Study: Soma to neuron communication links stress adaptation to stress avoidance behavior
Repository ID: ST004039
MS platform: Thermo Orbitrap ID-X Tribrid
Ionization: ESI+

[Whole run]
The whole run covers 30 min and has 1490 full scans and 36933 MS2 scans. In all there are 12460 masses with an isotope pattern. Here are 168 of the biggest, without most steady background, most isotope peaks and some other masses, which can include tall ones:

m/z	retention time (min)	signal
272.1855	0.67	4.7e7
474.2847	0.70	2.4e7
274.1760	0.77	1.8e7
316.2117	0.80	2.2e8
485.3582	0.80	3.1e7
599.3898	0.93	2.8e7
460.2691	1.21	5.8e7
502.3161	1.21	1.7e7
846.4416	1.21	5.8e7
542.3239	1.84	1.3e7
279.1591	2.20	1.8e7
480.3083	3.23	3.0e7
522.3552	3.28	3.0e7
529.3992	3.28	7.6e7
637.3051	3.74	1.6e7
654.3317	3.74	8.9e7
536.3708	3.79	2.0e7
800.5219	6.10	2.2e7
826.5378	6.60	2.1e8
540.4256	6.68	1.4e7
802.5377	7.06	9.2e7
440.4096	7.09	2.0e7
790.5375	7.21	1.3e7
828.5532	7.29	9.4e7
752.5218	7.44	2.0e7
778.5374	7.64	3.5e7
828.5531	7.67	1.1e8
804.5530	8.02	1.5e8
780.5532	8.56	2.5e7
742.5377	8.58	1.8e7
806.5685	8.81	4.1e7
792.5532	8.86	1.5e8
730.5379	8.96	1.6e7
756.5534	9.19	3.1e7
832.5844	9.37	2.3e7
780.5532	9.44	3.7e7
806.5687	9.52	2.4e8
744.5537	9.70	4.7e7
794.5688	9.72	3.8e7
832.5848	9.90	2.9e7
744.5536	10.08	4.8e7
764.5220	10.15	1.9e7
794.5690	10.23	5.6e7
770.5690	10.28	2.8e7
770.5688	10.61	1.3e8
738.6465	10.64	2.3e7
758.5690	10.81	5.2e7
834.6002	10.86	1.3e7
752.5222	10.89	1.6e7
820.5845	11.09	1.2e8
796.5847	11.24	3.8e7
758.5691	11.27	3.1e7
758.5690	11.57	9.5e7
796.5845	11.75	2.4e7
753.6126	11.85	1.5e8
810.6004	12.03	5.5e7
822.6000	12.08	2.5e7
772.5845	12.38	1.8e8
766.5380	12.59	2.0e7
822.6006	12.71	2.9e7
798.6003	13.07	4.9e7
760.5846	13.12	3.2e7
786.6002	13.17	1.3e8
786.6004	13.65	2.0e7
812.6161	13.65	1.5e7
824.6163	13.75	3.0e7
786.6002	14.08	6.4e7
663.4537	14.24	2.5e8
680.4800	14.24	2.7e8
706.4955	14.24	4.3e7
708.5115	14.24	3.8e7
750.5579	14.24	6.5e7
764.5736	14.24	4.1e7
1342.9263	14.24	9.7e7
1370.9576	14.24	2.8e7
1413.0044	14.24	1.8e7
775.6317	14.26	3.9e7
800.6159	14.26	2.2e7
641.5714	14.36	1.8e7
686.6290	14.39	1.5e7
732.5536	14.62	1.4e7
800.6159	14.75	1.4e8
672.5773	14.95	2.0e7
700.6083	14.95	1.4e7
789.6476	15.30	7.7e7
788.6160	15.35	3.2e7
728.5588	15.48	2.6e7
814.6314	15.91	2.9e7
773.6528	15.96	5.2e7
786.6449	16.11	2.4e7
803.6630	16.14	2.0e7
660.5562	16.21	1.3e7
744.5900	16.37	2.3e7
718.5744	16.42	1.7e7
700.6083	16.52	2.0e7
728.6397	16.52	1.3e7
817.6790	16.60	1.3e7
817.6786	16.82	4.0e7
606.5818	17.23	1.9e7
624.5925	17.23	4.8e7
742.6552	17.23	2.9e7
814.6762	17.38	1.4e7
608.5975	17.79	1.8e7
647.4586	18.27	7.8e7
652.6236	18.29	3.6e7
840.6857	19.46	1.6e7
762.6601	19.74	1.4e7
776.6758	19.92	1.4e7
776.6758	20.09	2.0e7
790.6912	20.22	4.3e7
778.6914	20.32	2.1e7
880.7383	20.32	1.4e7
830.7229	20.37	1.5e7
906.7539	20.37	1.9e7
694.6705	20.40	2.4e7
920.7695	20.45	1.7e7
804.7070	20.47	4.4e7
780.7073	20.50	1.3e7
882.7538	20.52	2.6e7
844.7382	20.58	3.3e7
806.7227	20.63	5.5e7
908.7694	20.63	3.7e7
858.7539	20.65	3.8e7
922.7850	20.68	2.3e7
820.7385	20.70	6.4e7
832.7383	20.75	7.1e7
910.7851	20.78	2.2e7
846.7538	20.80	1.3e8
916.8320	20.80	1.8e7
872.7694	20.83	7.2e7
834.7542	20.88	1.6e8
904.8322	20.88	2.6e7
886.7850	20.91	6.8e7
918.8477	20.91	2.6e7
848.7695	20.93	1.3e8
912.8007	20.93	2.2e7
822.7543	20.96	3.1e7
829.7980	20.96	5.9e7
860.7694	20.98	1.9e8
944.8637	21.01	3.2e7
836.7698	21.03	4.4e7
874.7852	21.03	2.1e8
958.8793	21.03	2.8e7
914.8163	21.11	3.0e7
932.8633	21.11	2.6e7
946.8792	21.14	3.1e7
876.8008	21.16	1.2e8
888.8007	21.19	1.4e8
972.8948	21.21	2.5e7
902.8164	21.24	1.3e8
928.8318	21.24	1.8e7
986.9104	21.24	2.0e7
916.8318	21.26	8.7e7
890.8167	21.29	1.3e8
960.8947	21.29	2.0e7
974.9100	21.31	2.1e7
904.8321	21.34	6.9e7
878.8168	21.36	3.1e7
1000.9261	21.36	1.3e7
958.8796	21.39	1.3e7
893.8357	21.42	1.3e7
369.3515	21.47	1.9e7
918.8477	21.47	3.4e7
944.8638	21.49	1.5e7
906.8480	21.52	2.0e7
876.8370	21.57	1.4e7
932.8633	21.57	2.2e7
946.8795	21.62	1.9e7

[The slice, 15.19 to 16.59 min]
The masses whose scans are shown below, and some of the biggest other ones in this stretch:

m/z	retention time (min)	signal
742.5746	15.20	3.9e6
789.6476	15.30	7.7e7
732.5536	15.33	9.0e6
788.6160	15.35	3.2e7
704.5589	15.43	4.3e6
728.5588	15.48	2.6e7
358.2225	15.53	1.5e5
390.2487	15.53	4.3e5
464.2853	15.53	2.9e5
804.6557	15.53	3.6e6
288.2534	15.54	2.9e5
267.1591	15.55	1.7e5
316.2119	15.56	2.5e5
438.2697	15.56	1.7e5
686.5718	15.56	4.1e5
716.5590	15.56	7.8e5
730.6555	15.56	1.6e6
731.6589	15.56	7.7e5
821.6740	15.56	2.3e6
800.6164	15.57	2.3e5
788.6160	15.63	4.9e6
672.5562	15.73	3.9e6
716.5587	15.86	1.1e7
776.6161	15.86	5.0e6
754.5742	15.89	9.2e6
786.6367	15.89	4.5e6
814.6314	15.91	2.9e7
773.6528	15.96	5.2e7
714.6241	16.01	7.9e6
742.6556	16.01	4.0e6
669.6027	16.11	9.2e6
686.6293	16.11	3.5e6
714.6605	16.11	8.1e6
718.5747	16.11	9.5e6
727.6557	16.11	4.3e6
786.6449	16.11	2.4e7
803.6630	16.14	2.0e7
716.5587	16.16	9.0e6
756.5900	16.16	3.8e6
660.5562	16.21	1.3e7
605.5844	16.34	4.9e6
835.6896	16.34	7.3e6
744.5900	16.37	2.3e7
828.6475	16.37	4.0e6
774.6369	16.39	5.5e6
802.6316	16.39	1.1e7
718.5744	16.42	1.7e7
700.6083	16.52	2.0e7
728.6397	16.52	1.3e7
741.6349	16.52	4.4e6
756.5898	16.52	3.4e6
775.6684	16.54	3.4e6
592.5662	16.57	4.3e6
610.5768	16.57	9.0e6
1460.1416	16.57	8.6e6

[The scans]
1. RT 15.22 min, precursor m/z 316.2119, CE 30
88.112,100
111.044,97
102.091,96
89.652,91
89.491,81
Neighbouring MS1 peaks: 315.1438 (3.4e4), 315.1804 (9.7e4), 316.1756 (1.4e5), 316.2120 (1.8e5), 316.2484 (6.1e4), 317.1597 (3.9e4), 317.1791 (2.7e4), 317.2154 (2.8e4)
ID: Composition C16H30NO5+; not identified further. (p = 0.94) The spectrum may be mixed.
Annotated peaks:
  m/z 111.044 C6H7O2+
  m/z 102.091 C5H12NO+
  m/z 88.112 C5H14N+

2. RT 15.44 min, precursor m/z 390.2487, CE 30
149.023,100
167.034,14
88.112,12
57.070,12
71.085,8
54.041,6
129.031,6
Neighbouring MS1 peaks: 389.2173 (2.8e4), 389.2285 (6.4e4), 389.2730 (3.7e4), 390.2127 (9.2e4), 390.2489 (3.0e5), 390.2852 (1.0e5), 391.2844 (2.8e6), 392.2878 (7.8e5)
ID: Best ion formula, uncertain: C19H36NO7+. This ion alone may not settle the call. (p = 0.71).
Annotated peaks:
  m/z 167.034 C8H7O4+
  m/z 149.023 C8H5O3+
  m/z 88.112 C5H14N+
  m/z 71.085 C5H11+
  m/z 57.070 C4H9+

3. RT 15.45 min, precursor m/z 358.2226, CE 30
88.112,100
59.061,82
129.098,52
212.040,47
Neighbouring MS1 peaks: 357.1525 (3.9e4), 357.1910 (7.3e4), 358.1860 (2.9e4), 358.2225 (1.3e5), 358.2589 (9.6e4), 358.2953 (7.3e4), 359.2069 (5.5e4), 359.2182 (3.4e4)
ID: Best ion formula, uncertain: C18H32NO6+. This ion alone may not settle the call. Some main peaks are unassigned, so the spectrum may be mixed. The spectrum may be mixed.

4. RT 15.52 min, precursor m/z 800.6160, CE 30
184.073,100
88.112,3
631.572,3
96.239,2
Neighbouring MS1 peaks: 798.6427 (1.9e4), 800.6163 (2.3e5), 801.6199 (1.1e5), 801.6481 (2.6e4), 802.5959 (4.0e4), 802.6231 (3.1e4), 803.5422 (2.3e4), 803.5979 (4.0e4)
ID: C45H87NO8P+; most likely C45H86NO8P as [M+H]+. No structure assigned. (p = 0.95). Class: Glycerophospholipids.
Annotated peaks:
  m/z 184.073 C5H15NO4P+

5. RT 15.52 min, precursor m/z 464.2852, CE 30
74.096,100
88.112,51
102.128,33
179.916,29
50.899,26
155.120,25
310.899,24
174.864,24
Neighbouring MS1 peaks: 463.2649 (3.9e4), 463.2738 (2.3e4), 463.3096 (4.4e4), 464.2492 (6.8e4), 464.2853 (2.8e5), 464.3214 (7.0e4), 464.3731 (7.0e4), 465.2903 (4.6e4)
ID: Best ion formula, uncertain: C22H42NO9+. This ion alone may not settle the call. (p = 0.66).
Annotated peaks:
  m/z 102.128 C6H16N+
  m/z 88.112 C5H14N+
  m/z 74.096 C4H12N+

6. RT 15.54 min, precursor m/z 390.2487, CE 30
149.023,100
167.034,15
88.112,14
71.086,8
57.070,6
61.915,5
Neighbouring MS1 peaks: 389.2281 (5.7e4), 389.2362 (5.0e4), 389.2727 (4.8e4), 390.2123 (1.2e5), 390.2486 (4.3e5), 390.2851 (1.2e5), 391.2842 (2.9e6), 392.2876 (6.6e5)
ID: Best ion formula, uncertain: C19H36NO7+. This ion alone may not settle the call. (p = 0.69).
Annotated peaks:
  m/z 167.034 C8H7O4+
  m/z 149.023 C8H5O3+
  m/z 88.112 C5H14N+
  m/z 71.086 C5H11+
  m/z 57.070 C4H9+

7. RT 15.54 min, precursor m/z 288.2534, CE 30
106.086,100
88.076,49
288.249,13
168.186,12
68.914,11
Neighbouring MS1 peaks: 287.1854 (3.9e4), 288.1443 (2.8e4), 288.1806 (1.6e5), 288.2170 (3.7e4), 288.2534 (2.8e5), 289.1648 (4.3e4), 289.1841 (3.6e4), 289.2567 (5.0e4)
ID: [M+H]+ of C16H33NO3; a weak lead is Lauryl diethanolamide, CCCCCCCCCCCC(=O)N(CCO)CCO or something close to it. (p = 0.67). Class: Fatty Acyls.
Ranked candidates for C16H33NO3 [M+H]+:
  Lauryl diethanolamide, CCCCCCCCCCCC(=O)N(CCO)CCO (0.32)
  none of these (0.68)
Annotated peaks:
  m/z 288.249 C16H34NO3+ precursor
  m/z 106.086 C4H12NO2+ (loss of C12H22O)
  m/z 88.076 C4H10NO+

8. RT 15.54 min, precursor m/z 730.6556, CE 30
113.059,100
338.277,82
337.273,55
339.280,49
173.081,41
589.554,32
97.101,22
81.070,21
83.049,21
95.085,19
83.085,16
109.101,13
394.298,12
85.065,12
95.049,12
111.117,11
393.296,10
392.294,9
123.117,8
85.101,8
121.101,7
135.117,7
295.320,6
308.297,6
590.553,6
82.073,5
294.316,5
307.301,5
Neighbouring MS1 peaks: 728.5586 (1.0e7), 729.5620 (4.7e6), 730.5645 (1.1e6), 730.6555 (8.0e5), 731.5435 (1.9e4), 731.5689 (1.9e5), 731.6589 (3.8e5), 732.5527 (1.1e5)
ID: Small ions: 173.081 C8H13O4+, 121.101 C9H13+, 113.059 C6H9O2+, 111.117 C8H15+, 109.101 C8H13+, 97.101 C7H13+, 95.085 C7H11+, 95.049 C6H7O+, 85.101 C6H13+, 85.065 C5H9O+, 83.085 C6H11+, 83.049 C5H7O+, 81.070 C6H9+. The spectrum may be mixed.

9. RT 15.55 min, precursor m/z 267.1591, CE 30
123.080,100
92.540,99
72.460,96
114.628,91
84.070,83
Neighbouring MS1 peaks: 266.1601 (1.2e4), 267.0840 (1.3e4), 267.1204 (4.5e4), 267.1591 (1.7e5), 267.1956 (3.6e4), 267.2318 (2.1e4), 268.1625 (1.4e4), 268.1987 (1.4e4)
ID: Composition C15H23O4+; not identified further. This scan alone may not settle the call. Some main peaks are unassigned, so the spectrum may be mixed.

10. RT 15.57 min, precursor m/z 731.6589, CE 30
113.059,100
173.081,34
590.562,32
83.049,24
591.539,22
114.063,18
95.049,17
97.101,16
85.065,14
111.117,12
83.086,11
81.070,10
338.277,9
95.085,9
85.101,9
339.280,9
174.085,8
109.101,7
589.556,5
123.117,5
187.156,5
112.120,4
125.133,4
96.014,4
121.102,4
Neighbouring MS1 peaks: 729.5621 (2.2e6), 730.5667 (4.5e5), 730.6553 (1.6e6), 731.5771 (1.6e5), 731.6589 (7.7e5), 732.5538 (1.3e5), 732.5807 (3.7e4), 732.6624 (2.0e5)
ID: Small ions: 173.081 C8H13O4+, 113.059 C6H9O2+, 111.117 C8H15+, 109.101 C8H13+, 97.101 C7H13+, 95.085 C7H11+, 95.049 C6H7O+, 85.101 C6H13+, 85.065 C5H9O+, 83.086 C6H11+, 83.049 C5H7O+.

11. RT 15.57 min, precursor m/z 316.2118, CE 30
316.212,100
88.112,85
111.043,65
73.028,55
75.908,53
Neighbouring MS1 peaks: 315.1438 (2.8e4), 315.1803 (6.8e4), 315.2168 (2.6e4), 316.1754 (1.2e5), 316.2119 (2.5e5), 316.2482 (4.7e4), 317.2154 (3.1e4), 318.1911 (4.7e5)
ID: Best ion formula, uncertain: C16H30NO5+. (p = 0.89).
Annotated peaks:
  m/z 316.212 C16H30NO5+ precursor
  m/z 111.043 C6H7O2+
  m/z 88.112 C5H14N+
  m/z 73.028 C3H5O2+

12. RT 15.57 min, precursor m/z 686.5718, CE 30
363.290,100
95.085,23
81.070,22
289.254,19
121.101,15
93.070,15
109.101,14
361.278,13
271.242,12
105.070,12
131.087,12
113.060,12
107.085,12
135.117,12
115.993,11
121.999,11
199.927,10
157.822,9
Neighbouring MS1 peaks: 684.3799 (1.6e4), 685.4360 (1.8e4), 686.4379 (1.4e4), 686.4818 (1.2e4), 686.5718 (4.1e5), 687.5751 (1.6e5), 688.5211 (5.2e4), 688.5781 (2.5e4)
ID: Composition C43H76NO5+; not identified further. (p = 0.97). Class: Glycerolipids.
Annotated peaks:
  m/z 271.242 C20H31+
  m/z 135.117 C10H15+
  m/z 121.101 C9H13+
  m/z 113.060 C6H9O2+
  m/z 109.101 C8H13+
  m/z 107.085 C8H11+
  m/z 105.070 C8H9+
  m/z 95.085 C7H11+
  m/z 93.070 C7H9+
  m/z 81.070 C6H9+

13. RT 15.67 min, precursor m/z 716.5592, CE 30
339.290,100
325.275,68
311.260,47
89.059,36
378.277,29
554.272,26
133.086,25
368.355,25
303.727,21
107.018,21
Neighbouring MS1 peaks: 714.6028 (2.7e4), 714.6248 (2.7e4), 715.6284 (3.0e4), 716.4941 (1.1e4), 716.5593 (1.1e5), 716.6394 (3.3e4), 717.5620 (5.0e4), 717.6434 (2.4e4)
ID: C40H79NO7P+; most likely C40H78NO7P as [M+H]+. No structure assigned. (p = 0.92). Class: Glycerophospholipids.
Annotated peaks:
  m/z 378.277 C19H41NO4P+
  m/z 339.290 C21H39O3+
  m/z 311.260 C22H33N+•

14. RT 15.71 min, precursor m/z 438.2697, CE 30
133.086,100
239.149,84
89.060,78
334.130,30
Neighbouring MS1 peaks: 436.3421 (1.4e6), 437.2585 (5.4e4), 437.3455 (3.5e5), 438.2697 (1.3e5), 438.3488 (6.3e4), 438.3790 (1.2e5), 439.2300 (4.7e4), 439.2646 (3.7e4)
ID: Best ion formula, uncertain: C20H40NO9+. The call may need more than this one scan. (p = 0.79) The spectrum may be mixed.
Annotated peaks:
  m/z 239.149 C10H23O6+ (loss of C10H17NO3)
  m/z 133.086 C6H13O3+
  m/z 89.060 C4H9O2+

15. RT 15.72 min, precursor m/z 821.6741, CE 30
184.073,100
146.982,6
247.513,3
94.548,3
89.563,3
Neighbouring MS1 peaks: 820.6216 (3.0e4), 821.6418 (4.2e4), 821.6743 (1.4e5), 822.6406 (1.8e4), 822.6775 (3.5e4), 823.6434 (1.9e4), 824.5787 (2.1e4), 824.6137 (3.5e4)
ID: A weak lead: PC 37:0, C45H90NO8P, [M+NH4]+. (p = 0.65).
Annotated peaks:
  m/z 184.073 C5H15NO4P+

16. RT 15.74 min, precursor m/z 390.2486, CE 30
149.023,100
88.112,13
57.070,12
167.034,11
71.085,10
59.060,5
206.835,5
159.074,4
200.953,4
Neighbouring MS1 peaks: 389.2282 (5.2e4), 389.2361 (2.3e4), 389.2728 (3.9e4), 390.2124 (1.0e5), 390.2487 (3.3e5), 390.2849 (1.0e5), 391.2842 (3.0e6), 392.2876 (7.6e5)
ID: Best ion formula, uncertain: C19H36NO7+. This ion alone may not settle the call. (p = 0.70).
Annotated peaks:
  m/z 167.034 C8H7O4+
  m/z 149.023 C8H5O3+
  m/z 88.112 C5H14N+
  m/z 71.085 C5H11+
  m/z 57.070 C4H9+

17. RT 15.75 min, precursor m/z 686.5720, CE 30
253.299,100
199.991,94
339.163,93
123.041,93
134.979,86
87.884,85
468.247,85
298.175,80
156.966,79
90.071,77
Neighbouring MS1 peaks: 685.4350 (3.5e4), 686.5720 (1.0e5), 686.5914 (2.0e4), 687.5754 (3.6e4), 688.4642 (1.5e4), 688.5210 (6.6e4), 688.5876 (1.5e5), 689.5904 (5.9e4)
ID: Best ion formula, uncertain: C43H76NO5+. This scan alone may not settle the call. Some main peaks are unassigned, so the spectrum may be mixed.

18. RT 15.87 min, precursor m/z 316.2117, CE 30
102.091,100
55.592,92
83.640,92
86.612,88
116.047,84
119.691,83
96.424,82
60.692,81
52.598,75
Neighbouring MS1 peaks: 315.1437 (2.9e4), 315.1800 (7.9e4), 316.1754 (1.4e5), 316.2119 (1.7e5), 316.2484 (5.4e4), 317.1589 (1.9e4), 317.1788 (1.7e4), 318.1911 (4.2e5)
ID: Best ion formula, uncertain: C16H30NO5+. This scan alone may not settle the call. Some main peaks are unassigned, so the spectrum may be mixed. The spectrum may be mixed.

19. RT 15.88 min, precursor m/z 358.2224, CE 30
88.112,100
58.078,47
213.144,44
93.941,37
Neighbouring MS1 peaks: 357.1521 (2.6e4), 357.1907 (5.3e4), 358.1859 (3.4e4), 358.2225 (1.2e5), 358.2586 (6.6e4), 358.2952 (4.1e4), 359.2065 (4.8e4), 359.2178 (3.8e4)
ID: Best ion formula, uncertain: C18H32NO6+. This ion alone may not settle the call. (p = 0.84) The spectrum may be mixed.
Annotated peaks:
  m/z 88.112 C5H14N+

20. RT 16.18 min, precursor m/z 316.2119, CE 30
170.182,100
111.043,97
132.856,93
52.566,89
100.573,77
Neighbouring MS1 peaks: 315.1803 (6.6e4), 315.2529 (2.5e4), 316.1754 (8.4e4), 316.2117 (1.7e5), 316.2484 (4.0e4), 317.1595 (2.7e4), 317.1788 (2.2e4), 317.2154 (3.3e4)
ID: Best ion formula, uncertain: C16H30NO5+. This scan alone may not settle the call. Some main peaks are unassigned, so the spectrum may be mixed.

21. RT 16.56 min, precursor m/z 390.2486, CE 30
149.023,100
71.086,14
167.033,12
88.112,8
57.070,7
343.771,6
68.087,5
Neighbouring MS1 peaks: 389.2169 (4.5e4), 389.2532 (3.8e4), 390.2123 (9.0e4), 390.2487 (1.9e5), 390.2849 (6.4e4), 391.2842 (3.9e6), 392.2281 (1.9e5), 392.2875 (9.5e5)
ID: Small ions: 167.033 C8H7O4+, 88.112 C5H14N+, 71.086 C5H11+, 57.070 C4H9+.

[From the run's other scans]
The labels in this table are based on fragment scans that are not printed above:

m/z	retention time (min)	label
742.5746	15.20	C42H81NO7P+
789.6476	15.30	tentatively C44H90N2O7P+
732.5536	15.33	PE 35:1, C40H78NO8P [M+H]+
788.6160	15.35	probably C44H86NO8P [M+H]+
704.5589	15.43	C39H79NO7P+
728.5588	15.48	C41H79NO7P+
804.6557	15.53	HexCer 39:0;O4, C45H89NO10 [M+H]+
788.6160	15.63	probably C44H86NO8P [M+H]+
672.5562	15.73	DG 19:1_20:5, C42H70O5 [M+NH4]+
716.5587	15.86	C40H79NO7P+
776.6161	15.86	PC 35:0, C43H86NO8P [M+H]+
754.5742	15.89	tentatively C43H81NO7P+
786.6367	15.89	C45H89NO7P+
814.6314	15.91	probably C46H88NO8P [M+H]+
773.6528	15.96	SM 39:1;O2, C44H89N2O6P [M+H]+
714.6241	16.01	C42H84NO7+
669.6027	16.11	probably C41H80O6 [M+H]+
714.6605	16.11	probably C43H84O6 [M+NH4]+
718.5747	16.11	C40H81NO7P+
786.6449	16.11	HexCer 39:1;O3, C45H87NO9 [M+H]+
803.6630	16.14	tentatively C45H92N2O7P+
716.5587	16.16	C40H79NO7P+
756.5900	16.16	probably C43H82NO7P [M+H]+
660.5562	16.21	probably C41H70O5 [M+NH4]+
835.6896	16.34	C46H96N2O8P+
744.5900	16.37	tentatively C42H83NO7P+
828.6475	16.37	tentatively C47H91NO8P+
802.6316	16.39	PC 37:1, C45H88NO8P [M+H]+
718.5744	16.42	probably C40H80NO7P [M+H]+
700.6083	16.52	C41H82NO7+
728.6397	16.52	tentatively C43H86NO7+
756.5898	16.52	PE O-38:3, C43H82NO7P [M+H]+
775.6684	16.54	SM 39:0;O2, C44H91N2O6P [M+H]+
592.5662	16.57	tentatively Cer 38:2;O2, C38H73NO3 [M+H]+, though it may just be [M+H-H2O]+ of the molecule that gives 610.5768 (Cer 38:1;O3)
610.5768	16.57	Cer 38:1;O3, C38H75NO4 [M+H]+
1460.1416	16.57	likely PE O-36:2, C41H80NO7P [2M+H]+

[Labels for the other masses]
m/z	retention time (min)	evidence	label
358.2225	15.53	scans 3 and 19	tentatively C18H32NO6+ (the spectrum may be mixed)
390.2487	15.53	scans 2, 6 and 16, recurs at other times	tentatively C19H36NO7+ (perhaps background, or a peak's tail)
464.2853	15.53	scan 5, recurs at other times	tentatively C22H42NO9+ (perhaps background, or a peak's tail)
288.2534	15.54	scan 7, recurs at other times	tentatively Lauryl diethanolamide or an isomer, C16H33NO3 [M+H]+, usually a lab contaminant (perhaps background, or a peak's tail)
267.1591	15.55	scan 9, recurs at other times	probably C15H23O4+ (the spectrum may be mixed) (perhaps background, or a peak's tail)
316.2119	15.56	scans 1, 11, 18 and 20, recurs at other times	C16H30NO5+ (the spectrum may be mixed) (perhaps background, or a peak's tail)
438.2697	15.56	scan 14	tentatively C20H40NO9+ (the spectrum may be mixed)
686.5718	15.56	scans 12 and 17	C43H76NO5+
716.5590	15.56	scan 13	probably C40H78NO7P [M+H]+
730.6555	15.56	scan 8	unlabelled
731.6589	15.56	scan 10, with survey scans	probably an isotope peak of 730.6555
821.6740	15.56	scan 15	tentatively PC 37:0, C45H90NO8P [M+NH4]+
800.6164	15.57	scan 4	probably C45H86NO8P [M+H]+
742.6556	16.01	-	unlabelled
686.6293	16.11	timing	probably [M+NH4]+ of the molecule that gives 669.6027 (C41H80O6)
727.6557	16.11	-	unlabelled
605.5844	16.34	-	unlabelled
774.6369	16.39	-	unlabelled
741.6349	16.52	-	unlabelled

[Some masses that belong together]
- At 16.11 min, 2 masses probably come from one molecule, C41H80O6: 669.6027 [M+H]+ and 686.6293 [M+NH4]+.